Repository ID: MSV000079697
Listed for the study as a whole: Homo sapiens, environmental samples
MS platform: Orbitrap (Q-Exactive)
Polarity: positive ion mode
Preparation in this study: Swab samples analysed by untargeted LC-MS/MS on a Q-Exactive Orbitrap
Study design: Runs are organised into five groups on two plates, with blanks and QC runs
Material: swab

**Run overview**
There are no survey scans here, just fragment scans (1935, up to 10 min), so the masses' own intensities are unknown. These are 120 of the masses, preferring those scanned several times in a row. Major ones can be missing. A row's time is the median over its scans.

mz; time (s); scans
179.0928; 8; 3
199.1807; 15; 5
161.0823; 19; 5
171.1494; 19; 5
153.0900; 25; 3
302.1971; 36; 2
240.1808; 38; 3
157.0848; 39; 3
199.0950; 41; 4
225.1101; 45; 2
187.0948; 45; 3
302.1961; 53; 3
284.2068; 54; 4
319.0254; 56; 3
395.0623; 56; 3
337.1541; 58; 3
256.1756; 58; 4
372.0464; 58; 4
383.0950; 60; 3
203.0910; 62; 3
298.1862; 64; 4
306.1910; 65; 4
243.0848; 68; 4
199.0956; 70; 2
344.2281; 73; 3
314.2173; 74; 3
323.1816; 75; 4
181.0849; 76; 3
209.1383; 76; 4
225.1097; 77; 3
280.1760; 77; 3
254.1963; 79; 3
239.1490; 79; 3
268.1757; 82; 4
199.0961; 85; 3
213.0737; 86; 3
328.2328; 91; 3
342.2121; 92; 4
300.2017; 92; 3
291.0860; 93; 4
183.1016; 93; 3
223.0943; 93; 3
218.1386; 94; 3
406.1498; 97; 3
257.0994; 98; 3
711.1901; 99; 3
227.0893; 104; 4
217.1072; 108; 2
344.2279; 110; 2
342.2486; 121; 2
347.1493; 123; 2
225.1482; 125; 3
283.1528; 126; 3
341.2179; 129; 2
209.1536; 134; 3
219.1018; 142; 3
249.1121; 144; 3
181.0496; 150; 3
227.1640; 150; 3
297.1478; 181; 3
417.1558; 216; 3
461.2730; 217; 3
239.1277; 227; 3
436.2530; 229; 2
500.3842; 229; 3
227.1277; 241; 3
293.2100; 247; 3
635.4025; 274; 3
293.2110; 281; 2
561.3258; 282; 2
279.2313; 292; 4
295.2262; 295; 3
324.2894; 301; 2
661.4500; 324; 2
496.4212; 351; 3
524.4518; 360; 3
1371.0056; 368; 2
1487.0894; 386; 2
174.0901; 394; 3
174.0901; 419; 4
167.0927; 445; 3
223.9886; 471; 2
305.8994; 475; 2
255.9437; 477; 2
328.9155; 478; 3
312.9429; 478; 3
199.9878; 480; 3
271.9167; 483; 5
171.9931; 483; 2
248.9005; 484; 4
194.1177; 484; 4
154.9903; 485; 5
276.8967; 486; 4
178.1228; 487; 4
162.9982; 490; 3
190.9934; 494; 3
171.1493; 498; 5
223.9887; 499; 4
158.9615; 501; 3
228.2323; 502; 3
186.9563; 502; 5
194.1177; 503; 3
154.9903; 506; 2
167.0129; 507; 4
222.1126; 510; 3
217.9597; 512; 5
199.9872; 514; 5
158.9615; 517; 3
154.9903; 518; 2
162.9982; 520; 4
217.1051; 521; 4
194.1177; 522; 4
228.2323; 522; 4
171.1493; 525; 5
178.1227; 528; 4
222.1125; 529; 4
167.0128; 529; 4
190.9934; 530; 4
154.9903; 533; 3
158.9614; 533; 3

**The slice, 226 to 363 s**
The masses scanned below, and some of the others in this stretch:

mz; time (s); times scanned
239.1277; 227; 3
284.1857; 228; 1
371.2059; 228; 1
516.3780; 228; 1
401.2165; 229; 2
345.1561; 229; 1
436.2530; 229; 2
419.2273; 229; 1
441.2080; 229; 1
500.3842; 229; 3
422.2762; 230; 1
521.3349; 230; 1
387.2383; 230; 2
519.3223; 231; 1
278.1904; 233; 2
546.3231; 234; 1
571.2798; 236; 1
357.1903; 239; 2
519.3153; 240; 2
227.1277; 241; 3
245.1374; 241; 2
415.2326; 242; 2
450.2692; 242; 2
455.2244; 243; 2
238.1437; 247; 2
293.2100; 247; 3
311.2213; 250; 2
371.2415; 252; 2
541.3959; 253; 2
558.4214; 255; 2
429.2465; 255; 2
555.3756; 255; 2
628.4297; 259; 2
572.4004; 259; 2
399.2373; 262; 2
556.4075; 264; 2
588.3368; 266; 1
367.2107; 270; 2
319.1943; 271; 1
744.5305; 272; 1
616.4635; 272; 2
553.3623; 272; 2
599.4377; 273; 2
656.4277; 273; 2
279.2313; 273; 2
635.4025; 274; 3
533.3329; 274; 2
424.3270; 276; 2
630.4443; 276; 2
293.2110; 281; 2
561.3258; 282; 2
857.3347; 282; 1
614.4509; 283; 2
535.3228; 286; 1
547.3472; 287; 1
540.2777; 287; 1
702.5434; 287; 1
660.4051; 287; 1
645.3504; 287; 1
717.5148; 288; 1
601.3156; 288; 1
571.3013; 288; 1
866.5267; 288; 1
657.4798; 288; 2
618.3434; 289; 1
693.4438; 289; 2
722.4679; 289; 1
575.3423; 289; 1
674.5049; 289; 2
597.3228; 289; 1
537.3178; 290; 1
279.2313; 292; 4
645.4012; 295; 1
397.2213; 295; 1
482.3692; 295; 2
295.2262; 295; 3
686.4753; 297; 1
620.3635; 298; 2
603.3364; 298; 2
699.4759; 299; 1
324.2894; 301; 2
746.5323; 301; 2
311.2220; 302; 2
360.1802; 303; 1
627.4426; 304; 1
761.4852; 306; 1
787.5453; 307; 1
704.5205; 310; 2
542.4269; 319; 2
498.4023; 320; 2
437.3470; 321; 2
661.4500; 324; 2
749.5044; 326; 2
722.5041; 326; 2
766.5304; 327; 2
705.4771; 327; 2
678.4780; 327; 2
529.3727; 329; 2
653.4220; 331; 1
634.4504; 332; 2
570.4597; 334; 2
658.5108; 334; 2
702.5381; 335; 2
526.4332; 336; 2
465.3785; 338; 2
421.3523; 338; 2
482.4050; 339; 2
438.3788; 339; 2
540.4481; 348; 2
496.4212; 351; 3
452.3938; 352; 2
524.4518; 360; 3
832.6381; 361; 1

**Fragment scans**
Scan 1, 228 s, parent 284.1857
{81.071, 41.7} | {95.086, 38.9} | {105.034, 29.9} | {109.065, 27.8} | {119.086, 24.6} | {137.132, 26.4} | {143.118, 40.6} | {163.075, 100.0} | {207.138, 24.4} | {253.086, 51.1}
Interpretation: The ion is C15H26NO4+.
Peak assignments:
207.138 C13H19O2+
137.132 C10H17+
119.086 C9H11+
109.065 C7H9O+
105.034 C7H5O+
95.086 C7H11+
81.071 C6H9+

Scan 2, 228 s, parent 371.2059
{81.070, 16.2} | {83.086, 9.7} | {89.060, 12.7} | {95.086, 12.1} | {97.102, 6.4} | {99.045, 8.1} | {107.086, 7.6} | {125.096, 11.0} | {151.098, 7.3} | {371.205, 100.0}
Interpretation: Best ion formula, uncertain: C19H31O7+. This ion alone may not settle the call.
Peak assignments:
371.205 C19H31O7+ precursor
125.096 C8H13O+
107.086 C8H11+
99.045 C5H7O2+
97.102 C7H13+
95.086 C7H11+
89.060 C4H9O2+
83.086 C6H11+
81.070 C6H9+

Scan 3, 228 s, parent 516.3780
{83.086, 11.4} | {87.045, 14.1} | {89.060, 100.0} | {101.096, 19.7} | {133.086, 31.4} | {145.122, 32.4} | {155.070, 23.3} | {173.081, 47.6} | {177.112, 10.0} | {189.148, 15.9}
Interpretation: Small ions: 101.096 C6H13O+, 89.060 C4H9O2+, 87.045 C4H7O2+, 83.086 C6H11+. Commonly read as 89.060 (polyethylene glycol unit), though other structures fit. No confident formula. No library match.

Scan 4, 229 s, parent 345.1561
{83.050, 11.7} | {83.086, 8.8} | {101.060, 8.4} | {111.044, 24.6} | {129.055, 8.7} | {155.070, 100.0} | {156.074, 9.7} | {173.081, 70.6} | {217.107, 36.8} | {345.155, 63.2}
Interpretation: Best ion formula, uncertain: C16H25O8+.
Peak assignments:
345.155 C16H25O8+ precursor
217.107 C10H17O5+
173.081 C8H13O4+
155.070 C8H11O3+
129.055 C6H9O3+
111.044 C6H7O2+
101.060 C5H9O2+
83.086 C6H11+
83.050 C5H7O+

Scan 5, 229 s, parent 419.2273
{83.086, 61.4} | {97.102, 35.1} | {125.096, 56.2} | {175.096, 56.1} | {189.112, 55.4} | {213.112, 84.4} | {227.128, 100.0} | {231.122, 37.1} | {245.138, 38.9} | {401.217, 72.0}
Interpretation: Best ion formula, uncertain: C20H35O9+.
Peak assignments:
401.217 C20H33O8+
245.138 C12H21O5+
231.122 C11H19O5+
227.128 C12H19O4+
213.112 C11H17O4+
189.112 C9H17O4+
175.096 C8H15O4+
125.096 C8H13O+
97.102 C7H13+
83.086 C6H11+

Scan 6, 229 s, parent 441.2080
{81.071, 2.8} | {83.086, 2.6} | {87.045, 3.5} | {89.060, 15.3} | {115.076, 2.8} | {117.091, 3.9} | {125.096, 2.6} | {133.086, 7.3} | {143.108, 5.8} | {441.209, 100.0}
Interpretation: Best ion formula, uncertain: C20H34NaO9+.
Peak assignments:
441.209 C20H34NaO9+ precursor
125.096 C8H13O+
117.091 C6H13O2+
115.076 C6H11O2+
89.060 C4H9O2+
87.045 C4H7O2+
83.086 C6H11+
81.071 C6H9+

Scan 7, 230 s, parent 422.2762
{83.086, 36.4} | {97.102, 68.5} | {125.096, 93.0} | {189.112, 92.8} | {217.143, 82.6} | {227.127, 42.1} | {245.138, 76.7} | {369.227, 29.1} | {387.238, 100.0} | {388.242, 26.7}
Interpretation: Best ion formula, uncertain: C20H40NO8+.
Peak assignments:
387.238 C20H35O7+
369.227 C20H33O6+
245.138 C12H21O5+
227.127 C12H19O4+
217.143 C11H21O4+
189.112 C9H17O4+
125.096 C8H13O+
97.102 C7H13+
83.086 C6H11+

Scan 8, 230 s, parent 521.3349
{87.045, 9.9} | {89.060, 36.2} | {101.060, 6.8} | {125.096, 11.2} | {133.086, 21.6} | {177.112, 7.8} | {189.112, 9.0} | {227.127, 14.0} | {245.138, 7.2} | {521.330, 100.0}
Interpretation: Small ions: 101.060 C5H9O2+, 89.060 C4H9O2+, 87.045 C4H7O2+. Commonly read as 89.060 (polyethylene glycol unit), though other structures fit. Tentative formulas, best first: C25H50N2O7P+, score 0.33. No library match.

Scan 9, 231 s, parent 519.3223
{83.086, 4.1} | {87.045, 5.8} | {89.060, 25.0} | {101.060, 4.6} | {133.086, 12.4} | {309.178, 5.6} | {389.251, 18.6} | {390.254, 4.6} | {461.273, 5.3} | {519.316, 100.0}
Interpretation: Small ions: 101.060 C5H9O2+, 89.060 C4H9O2+, 87.045 C4H7O2+, 83.086 C6H11+. Commonly read as 89.060 (polyethylene glycol unit), though other structures fit. No confident formula. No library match.

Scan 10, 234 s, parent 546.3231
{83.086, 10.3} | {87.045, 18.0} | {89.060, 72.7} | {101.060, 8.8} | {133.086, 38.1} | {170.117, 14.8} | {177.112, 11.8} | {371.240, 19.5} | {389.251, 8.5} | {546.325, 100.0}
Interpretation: Small ions: 101.060 C5H9O2+, 89.060 C4H9O2+, 87.045 C4H7O2+, 83.086 C6H11+. Commonly read as 89.060 (polyethylene glycol unit), though other structures fit. No confident formula. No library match.

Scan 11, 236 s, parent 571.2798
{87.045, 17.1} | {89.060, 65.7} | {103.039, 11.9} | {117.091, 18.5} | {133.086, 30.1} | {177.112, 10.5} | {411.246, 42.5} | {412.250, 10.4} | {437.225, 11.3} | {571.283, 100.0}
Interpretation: Small ions: 117.091 C6H13O2+, 103.039 C4H7O3+, 89.060 C4H9O2+, 87.045 C4H7O2+. Commonly read as 89.060 (polyethylene glycol unit), though other structures fit. No confident formula. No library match.

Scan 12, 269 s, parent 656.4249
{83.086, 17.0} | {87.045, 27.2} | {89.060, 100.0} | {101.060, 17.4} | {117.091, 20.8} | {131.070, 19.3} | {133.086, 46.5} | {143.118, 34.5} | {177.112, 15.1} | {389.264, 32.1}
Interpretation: Small ions: 117.091 C6H13O2+, 101.060 C5H9O2+, 89.060 C4H9O2+, 87.045 C4H7O2+, 83.086 C6H11+. Commonly read as 89.060 (polyethylene glycol unit), though other structures fit. No confident formula. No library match.

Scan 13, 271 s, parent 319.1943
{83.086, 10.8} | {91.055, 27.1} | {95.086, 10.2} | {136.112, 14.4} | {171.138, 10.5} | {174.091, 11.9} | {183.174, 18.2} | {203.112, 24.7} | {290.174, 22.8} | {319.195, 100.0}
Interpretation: Small ions: 136.112 C9H14N+, 95.086 C7H11+, 91.055 C7H7+, 83.086 C6H11+. Commonly read as 91.055 (benzyl or tropylium), though other structures fit. No confident formula. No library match.

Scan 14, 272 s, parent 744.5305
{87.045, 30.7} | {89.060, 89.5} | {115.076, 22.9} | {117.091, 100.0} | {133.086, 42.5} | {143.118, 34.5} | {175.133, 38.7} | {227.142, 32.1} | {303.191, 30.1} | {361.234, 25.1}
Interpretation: Small ions: 117.091 C6H13O2+, 115.076 C6H11O2+, 89.060 C4H9O2+, 87.045 C4H7O2+. Commonly read as 89.060 (polyethylene glycol unit), though other structures fit. No confident formula. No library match.

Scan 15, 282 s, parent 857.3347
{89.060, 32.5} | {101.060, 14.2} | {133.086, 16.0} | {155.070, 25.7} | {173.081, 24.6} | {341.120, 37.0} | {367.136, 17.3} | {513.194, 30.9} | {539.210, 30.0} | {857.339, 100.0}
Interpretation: Small ions: 101.060 C5H9O2+, 89.060 C4H9O2+. Commonly read as 89.060 (polyethylene glycol unit), though other structures fit. No confident formula. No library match.

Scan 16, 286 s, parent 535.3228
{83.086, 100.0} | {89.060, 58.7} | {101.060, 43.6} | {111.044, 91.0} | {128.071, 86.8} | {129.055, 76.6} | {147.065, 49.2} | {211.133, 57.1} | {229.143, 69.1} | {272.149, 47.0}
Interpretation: Small ions: 111.044 C6H7O2+, 101.060 C5H9O2+, 89.060 C4H9O2+, 83.086 C6H11+. Commonly read as 89.060 (polyethylene glycol unit), though other structures fit. Tentative formulas, best first: C25H47N2O10+, score 0.31. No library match.

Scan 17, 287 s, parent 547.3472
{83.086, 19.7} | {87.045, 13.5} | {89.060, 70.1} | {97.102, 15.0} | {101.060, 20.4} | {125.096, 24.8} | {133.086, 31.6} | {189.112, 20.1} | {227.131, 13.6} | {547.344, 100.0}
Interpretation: Tentative formulas, best first: C28H51O10+, score 0.73. If right, neutral C28H50O10, [M+H]+. Under C28H51O10+: fragments: 189.112 C9H17O4+, 125.096 C8H13O+, 101.060 C5H9O2+, 97.102 C7H13+, 89.060 C4H9O2+, 87.045 C4H7O2+, 83.086 C6H11+. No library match.

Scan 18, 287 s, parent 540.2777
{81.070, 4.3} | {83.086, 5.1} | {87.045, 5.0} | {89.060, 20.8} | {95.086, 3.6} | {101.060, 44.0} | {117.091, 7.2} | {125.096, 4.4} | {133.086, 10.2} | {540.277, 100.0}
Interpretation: Small ions: 101.060 C5H9O2+, 95.086 C7H11+, 89.060 C4H9O2+, 87.045 C4H7O2+, 83.086 C6H11+, 81.070 C6H9+. Commonly read as 89.060 (polyethylene glycol unit), though other structures fit. Tentative formulas, best first: C27H42NO10+, score 0.10. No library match.

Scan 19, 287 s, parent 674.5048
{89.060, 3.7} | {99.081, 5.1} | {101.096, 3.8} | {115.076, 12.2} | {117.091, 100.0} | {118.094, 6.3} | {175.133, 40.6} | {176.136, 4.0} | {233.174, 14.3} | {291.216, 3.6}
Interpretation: [M+NH4]+ of C33H68O12, probably PPG (11), CC(O)COC(C)COC(C)COC(C)COC(C)COC(C)COC(C)COC(C)COC(C)COC(C)COC(C)CO.
Peak assignments:
233.174 C12H25O4+
175.133 C9H19O3+
117.091 C6H13O2+
115.076 C6H11O2+
99.081 C6H11O+
Candidates for C33H68O12 [M+NH4]+, with the chance of each:
71% PPG (11), CC(O)COC(C)COC(C)COC(C)COC(C)COC(C)COC(C)COC(C)COC(C)COC(C)COC(C)CO
29% not listed

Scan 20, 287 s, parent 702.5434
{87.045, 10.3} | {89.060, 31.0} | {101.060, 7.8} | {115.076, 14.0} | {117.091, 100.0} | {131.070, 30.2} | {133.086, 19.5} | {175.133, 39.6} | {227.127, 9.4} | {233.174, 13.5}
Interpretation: Small ions: 115.076 C6H11O2+, 101.060 C5H9O2+, 89.060 C4H9O2+, 87.045 C4H7O2+. Commonly read as 89.060 (polyethylene glycol unit), though other structures fit. No confident formula. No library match.

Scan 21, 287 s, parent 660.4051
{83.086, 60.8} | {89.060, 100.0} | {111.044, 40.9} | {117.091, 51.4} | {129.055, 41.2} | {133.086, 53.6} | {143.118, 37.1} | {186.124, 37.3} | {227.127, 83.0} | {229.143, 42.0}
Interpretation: Small ions: 117.091 C6H13O2+, 111.044 C6H7O2+, 89.060 C4H9O2+, 83.086 C6H11+. Commonly read as 89.060 (polyethylene glycol unit), though other structures fit. No confident formula. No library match.

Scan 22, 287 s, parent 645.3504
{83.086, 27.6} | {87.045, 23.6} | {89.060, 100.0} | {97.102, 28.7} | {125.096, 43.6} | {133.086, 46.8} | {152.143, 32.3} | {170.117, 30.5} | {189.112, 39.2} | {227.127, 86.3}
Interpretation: Best ion formula, uncertain: C32H53O13+. This ion alone may not settle the call.
Peak assignments:
227.127 C12H19O4+
189.112 C9H17O4+
125.096 C8H13O+
97.102 C7H13+
89.060 C4H9O2+
87.045 C4H7O2+
83.086 C6H11+

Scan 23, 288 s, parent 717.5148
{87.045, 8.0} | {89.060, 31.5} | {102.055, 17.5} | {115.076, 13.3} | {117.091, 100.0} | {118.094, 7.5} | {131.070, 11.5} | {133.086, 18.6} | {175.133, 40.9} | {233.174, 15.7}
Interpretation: Small ions: 117.091 C6H13O2+, 115.076 C6H11O2+, 102.055 C4H8NO2+, 89.060 C4H9O2+, 87.045 C4H7O2+. Commonly read as 89.060 (polyethylene glycol unit), though other structures fit. No confident formula. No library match.

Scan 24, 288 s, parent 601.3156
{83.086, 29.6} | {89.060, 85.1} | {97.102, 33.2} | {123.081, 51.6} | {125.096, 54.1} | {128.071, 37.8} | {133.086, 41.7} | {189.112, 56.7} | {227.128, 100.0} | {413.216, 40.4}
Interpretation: Small ions: 97.102 C7H13+, 89.060 C4H9O2+, 83.086 C6H11+. Commonly read as 89.060 (polyethylene glycol unit), though other structures fit. No confident formula. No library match.

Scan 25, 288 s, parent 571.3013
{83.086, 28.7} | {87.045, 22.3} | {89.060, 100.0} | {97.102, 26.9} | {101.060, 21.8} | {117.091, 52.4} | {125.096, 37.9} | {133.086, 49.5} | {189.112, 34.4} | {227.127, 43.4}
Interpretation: Small ions: 101.060 C5H9O2+, 97.102 C7H13+, 89.060 C4H9O2+, 87.045 C4H7O2+, 83.086 C6H11+. Commonly read as 89.060 (polyethylene glycol unit), though other structures fit. Tentative formulas, best first: C31H43N2O8+, score 0.25. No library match.

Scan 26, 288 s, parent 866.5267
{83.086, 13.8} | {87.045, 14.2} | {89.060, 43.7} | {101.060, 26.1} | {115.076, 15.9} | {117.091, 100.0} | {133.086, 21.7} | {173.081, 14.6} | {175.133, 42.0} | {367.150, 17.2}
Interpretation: Small ions: 117.091 C6H13O2+, 115.076 C6H11O2+, 101.060 C5H9O2+, 89.060 C4H9O2+, 87.045 C4H7O2+, 83.086 C6H11+. Commonly read as 89.060 (polyethylene glycol unit), though other structures fit. No confident formula. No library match.

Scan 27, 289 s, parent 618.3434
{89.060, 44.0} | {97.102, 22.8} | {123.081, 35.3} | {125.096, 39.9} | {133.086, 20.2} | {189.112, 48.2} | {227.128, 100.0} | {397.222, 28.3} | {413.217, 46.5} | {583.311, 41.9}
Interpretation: Small ions: 97.102 C7H13+, 89.060 C4H9O2+. Commonly read as 89.060 (polyethylene glycol unit), though other structures fit. No confident formula. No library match.

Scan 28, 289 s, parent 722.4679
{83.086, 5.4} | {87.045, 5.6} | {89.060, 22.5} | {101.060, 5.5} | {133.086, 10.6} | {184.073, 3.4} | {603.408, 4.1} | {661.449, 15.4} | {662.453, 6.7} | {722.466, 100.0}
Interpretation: Small ions: 101.060 C5H9O2+, 89.060 C4H9O2+, 87.045 C4H7O2+, 83.086 C6H11+. Commonly read as 89.060 (polyethylene glycol unit), though other structures fit. No confident formula. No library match.

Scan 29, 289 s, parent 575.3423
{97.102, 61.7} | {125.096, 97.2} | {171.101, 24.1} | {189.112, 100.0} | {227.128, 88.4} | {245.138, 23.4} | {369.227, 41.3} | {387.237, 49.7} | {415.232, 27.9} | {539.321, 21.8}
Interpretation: Best ion formula, uncertain: C29H51O11+.
Peak assignments:
539.321 C29H47O9+
415.232 C21H35O8+
387.237 C20H35O7+
369.227 C20H33O6+
245.138 C12H21O5+
227.128 C12H19O4+
189.112 C9H17O4+
171.101 C9H15O3+
125.096 C8H13O+
97.102 C7H13+

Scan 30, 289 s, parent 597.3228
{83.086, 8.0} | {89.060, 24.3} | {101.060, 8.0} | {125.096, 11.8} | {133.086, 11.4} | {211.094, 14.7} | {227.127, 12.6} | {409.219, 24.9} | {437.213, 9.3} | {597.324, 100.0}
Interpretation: Best ion formula, uncertain: C29H50NaO11+.
Peak assignments:
597.324 C29H50NaO11+ precursor
409.219 C20H34NaO7+
211.094 C9H16NaO4+
125.096 C8H13O+
101.060 C5H9O2+
89.060 C4H9O2+
83.086 C6H11+

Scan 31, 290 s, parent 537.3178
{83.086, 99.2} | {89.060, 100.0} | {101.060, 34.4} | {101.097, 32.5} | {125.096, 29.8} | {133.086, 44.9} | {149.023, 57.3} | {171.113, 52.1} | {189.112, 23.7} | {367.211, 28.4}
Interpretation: Best ion formula, uncertain: C25H49N2O8S+. This spectrum alone may not be enough to confirm it.
Peak assignments:
189.112 C9H17O4+
171.113 C8H15N2O2+
149.023 C8H5O3+
125.096 C8H13O+
101.097 C6H13O+
101.060 C5H9O2+
89.060 C4H9O2+
83.086 C6H11+
Candidates for C25H48N2O8S [M+H]+, with the chance of each:
10% C[N+](C)(C)CC(CC(=O)[O-])OC(=O)CCCCCCCCCCCCCCC(=O)NCCS(=O)(=O)O (in silico)
90% not listed

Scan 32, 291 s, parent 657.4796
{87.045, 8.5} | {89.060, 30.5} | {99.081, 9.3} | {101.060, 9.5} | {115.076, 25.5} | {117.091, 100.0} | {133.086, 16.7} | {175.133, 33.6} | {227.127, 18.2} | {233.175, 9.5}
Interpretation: Elutes with scan 19, and the two masses fit one molecule, C33H68O12, as [M+NH4]+ there and [M+H]+ here. [M+H]+ of C33H68O12, probably PPG (11), CC(O)COC(C)COC(C)COC(C)COC(C)COC(C)COC(C)COC(C)COC(C)COC(C)COC(C)CO. Likely class: Organooxygen compounds. This scan alone may not settle the call.
Peak assignments:
233.175 C12H25O4+
227.127 C12H19O4+
175.133 C9H19O3+
117.091 C6H13O2+
115.076 C6H11O2+
101.060 C5H9O2+
99.081 C6H11O+
89.060 C4H9O2+ (*COC(C)CO)
87.045 C4H7O2+
Candidates for C33H68O12 [M+H]+, with the chance of each:
78% PPG (11), CC(O)COC(C)COC(C)COC(C)COC(C)COC(C)COC(C)COC(C)COC(C)COC(C)COC(C)CO
22% not listed

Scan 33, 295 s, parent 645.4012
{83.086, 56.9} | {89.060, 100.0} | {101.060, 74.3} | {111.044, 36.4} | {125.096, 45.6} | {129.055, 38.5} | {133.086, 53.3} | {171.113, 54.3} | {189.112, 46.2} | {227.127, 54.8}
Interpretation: Small ions: 111.044 C6H7O2+, 101.060 C5H9O2+, 89.060 C4H9O2+, 83.086 C6H11+. Commonly read as 89.060 (polyethylene glycol unit), though other structures fit. Tentative formulas, best first: C37H57O9+, score 0.45. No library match.

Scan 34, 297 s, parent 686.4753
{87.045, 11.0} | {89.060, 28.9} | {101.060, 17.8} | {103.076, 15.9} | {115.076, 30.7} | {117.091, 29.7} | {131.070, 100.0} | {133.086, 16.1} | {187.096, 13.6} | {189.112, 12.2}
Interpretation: Tentative formulas, best first: C37H69NO8P+, score 0.77. If right, neutral C37H68NO8P, [M+H]+. Under C37H69NO8P+: fragments: 189.112 C9H17O4+, 187.096 C9H15O4+, 131.070 C6H11O3+, 117.091 C6H13O2+, 115.076 C6H11O2+, 103.076 C5H11O2+, 101.060 C5H9O2+, 87.045 C4H7O2+. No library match.

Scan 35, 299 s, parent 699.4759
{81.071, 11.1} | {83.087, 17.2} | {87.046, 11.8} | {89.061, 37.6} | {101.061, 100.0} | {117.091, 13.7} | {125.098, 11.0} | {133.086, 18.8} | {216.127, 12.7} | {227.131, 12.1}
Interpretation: Small ions: 117.091 C6H13O2+. No confident formula. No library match.

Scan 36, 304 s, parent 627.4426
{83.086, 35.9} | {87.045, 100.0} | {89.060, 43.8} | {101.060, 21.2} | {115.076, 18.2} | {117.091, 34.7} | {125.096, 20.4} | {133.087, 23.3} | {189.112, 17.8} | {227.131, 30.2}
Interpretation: Best ion formula, uncertain: C30H63N2O11+. This ion alone may not settle the call.
Peak assignments:
227.131 C15H17NO+•
189.112 C9H17O4+
125.096 C8H13O+
117.091 C6H13O2+
115.076 C6H11O2+
101.060 C5H9O2+
89.060 C4H9O2+
87.045 C4H7O2+
83.086 C6H11+

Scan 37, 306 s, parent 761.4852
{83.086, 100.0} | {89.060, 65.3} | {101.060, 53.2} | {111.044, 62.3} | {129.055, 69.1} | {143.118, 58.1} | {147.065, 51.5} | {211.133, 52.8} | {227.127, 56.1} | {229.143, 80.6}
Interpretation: Small ions: 111.044 C6H7O2+, 101.060 C5H9O2+, 89.060 C4H9O2+, 83.086 C6H11+. Commonly read as 89.060 (polyethylene glycol unit), though other structures fit. No confident formula. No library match.

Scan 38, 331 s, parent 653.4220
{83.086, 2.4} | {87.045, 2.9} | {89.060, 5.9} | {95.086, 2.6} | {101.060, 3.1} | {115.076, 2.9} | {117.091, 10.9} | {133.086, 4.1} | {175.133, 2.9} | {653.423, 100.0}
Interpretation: Small ions: 117.091 C6H13O2+, 115.076 C6H11O2+, 101.060 C5H9O2+, 95.086 C7H11+, 89.060 C4H9O2+, 87.045 C4H7O2+, 83.086 C6H11+. Commonly read as 89.060 (polyethylene glycol unit), though other structures fit. Tentative formulas, best first: C31H61N2O12+, score 0.13. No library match.

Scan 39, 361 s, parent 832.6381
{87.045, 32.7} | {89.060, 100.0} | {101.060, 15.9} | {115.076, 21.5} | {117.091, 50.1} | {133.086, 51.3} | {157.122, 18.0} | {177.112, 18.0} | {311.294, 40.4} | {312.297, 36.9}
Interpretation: Tentatively CCCCCCCCCCCCCCCCOCCOCCOCCOCCOCCOCCOCCOCCOCCOCCOCCOCCOCCO or a related isomer (C42H86O14, [M+NH4]+). Likely class: Organooxygen compounds. This scan alone may not settle the call.
Peak assignments:
311.294 C20H39O2+
157.122 C9H17O2+
117.091 C6H13O2+
115.076 C6H11O2+
101.060 C5H9O2+
89.060 C4H9O2+
87.045 C4H7O2+

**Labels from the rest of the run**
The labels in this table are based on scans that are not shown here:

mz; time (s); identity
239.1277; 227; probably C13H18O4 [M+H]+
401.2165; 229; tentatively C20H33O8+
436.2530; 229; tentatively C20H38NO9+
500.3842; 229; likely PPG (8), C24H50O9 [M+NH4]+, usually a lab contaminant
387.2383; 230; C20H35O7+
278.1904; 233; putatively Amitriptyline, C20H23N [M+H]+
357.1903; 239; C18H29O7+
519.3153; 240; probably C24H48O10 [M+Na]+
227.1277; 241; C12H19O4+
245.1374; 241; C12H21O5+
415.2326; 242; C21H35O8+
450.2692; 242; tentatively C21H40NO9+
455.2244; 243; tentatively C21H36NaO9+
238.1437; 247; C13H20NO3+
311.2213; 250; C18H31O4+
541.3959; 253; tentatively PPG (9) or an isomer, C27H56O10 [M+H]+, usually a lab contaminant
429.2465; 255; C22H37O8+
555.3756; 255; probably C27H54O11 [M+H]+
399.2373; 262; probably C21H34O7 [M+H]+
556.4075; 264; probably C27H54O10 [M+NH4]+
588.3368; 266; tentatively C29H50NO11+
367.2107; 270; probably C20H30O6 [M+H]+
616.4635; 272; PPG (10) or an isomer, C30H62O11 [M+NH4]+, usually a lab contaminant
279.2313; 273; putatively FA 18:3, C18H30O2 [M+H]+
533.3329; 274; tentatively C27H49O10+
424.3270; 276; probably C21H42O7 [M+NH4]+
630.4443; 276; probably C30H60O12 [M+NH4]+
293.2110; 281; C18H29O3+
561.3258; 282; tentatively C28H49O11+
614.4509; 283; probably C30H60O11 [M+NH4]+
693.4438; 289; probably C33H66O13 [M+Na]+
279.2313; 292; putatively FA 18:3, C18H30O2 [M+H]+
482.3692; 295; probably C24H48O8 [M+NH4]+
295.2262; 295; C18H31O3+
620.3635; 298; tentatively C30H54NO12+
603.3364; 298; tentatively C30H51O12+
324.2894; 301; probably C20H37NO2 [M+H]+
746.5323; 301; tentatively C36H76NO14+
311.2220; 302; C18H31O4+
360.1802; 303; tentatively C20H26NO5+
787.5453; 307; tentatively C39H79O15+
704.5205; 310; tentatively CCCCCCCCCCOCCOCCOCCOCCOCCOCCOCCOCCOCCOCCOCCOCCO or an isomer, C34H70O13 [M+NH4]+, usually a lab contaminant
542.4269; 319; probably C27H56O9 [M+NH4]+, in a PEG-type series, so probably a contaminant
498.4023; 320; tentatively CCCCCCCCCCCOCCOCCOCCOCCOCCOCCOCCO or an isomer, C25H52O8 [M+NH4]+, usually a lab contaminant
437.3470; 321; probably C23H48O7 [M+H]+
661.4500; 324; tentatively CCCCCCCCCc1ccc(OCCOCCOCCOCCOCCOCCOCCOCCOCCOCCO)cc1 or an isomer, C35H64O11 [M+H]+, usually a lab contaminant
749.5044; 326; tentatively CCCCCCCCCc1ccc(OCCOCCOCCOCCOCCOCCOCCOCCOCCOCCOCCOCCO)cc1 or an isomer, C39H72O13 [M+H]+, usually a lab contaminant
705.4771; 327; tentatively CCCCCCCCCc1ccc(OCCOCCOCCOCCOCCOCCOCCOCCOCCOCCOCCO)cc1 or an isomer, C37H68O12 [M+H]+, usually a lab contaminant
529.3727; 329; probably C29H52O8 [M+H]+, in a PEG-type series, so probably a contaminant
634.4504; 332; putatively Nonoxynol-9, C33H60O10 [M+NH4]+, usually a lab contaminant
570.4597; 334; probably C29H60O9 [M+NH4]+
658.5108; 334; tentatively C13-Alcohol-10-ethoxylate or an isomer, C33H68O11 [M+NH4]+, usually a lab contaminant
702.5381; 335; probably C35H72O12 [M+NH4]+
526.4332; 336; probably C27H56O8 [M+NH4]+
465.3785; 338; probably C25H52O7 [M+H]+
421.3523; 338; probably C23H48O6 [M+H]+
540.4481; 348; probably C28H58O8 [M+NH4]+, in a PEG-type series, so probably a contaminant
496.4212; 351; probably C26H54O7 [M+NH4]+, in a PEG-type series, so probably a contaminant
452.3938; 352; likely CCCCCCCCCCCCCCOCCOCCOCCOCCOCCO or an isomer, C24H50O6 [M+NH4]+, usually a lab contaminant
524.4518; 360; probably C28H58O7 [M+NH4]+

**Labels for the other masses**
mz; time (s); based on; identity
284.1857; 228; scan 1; C15H26NO4+
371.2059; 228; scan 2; tentatively C19H31O7+
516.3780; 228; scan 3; unknown
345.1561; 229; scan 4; tentatively C16H25O8+
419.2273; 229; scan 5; tentatively C20H35O9+
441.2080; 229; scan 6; tentatively C20H34NaO9+
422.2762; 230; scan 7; tentatively C20H40NO8+
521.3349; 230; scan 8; unknown
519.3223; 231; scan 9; unknown
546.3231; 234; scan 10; unknown
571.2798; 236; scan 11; unknown
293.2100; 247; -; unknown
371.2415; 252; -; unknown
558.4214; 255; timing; probably [M+NH4]+ of the molecule that gives 541.3959 (tentatively PPG (9) or an isomer), usually a lab contaminant
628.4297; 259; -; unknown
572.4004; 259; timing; probably [M+NH4]+ of the molecule that gives 555.3756 (C27H54O11)
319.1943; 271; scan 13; unknown
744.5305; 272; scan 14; unknown
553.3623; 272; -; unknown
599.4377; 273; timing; probably [M+H]+ of the molecule that gives 616.4635 (PPG (10) or an isomer), usually a lab contaminant
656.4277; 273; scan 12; unknown
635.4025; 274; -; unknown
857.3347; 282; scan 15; unknown
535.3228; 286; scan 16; unknown
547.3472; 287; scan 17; unknown
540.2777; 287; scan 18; unknown
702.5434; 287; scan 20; unknown
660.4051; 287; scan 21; unknown
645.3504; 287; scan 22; tentatively C32H53O13+
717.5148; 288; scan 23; unknown
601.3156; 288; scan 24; unknown
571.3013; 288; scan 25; unknown
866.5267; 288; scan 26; unknown
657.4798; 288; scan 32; likely PPG (11), C33H68O12 [M+H]+, usually a lab contaminant
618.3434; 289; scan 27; unknown
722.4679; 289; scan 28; unknown
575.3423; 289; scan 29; tentatively C29H51O11+
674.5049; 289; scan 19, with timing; probably [M+NH4]+ of the molecule that gives 657.4798 (likely PPG (11)), usually a lab contaminant
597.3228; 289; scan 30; tentatively C29H50NaO11+
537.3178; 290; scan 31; tentatively C25H49N2O8S+
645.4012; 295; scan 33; unknown
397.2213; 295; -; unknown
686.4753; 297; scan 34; unknown
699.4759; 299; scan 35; unknown
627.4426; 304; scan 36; tentatively C30H63N2O11+
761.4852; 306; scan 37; unknown
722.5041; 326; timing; probably [M+NH4]+ of the molecule that gives 705.4771 (C37H68O12), usually a lab contaminant
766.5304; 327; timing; probably [M+NH4]+ of the molecule that gives 749.5044 (C39H72O13), usually a lab contaminant
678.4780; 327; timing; probably [M+NH4]+ of the molecule that gives 661.4500 (C35H64O11), usually a lab contaminant
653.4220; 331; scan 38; unknown
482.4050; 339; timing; probably [M+NH4]+ of the molecule that gives 465.3785 (C25H52O7)
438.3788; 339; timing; probably [M+NH4]+ of the molecule that gives 421.3523 (C23H48O6)
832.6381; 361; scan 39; tentatively CCCCCCCCCCCCCCCCOCCOCCOCCOCCOCCOCCOCCOCCOCCOCCOCCOCCOCCO or an isomer, C42H86O14 [M+NH4]+, usually a lab contaminant

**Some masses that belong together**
- At 253 s, 2 masses probably come from one molecule, tentatively PPG (9) or an isomer (C27H56O10), usually a lab contaminant: 541.3959 [M+H]+ and 558.4214 [M+NH4]+.
- At 255 s, 2 masses probably come from one molecule, C27H54O11: 555.3756 [M+H]+ and 572.4004 [M+NH4]+.
- At 272 s, 2 masses probably come from one molecule, PPG (10) or an isomer (C30H62O11), usually a lab contaminant: 616.4635 [M+NH4]+ and 599.4377 [M+H]+.
- At 288 s, 2 masses probably come from one molecule, likely PPG (11) (C33H68O12), usually a lab contaminant: 657.4798 [M+H]+ and 674.5049 [M+NH4]+.
- At 324 s, 2 masses probably come from one molecule, tentatively CCCCCCCCCc1ccc(OCCOCCOCCOCCOCCOCCOCCOCCOCCOCCO)cc1 or an isomer (C35H64O11), usually a lab contaminant: 661.4500 [M+H]+ and 678.4780 [M+NH4]+.
- At 326 s, 2 masses probably come from one molecule, tentatively CCCCCCCCCc1ccc(OCCOCCOCCOCCOCCOCCOCCOCCOCCOCCOCCOCCO)cc1 or an isomer (C39H72O13), usually a lab contaminant: 749.5044 [M+H]+ and 766.5304 [M+NH4]+.
- At 327 s, 2 masses probably come from one molecule, tentatively CCCCCCCCCc1ccc(OCCOCCOCCOCCOCCOCCOCCOCCOCCOCCOCCO)cc1 or an isomer (C37H68O12), usually a lab contaminant: 705.4771 [M+H]+ and 722.5041 [M+NH4]+.
- At 338 s, 2 masses probably come from one molecule, C25H52O7: 465.3785 [M+H]+ and 482.4050 [M+NH4]+.
- At 338 s, 2 masses probably come from one molecule, C23H48O6: 421.3523 [M+H]+ and 438.3788 [M+NH4]+.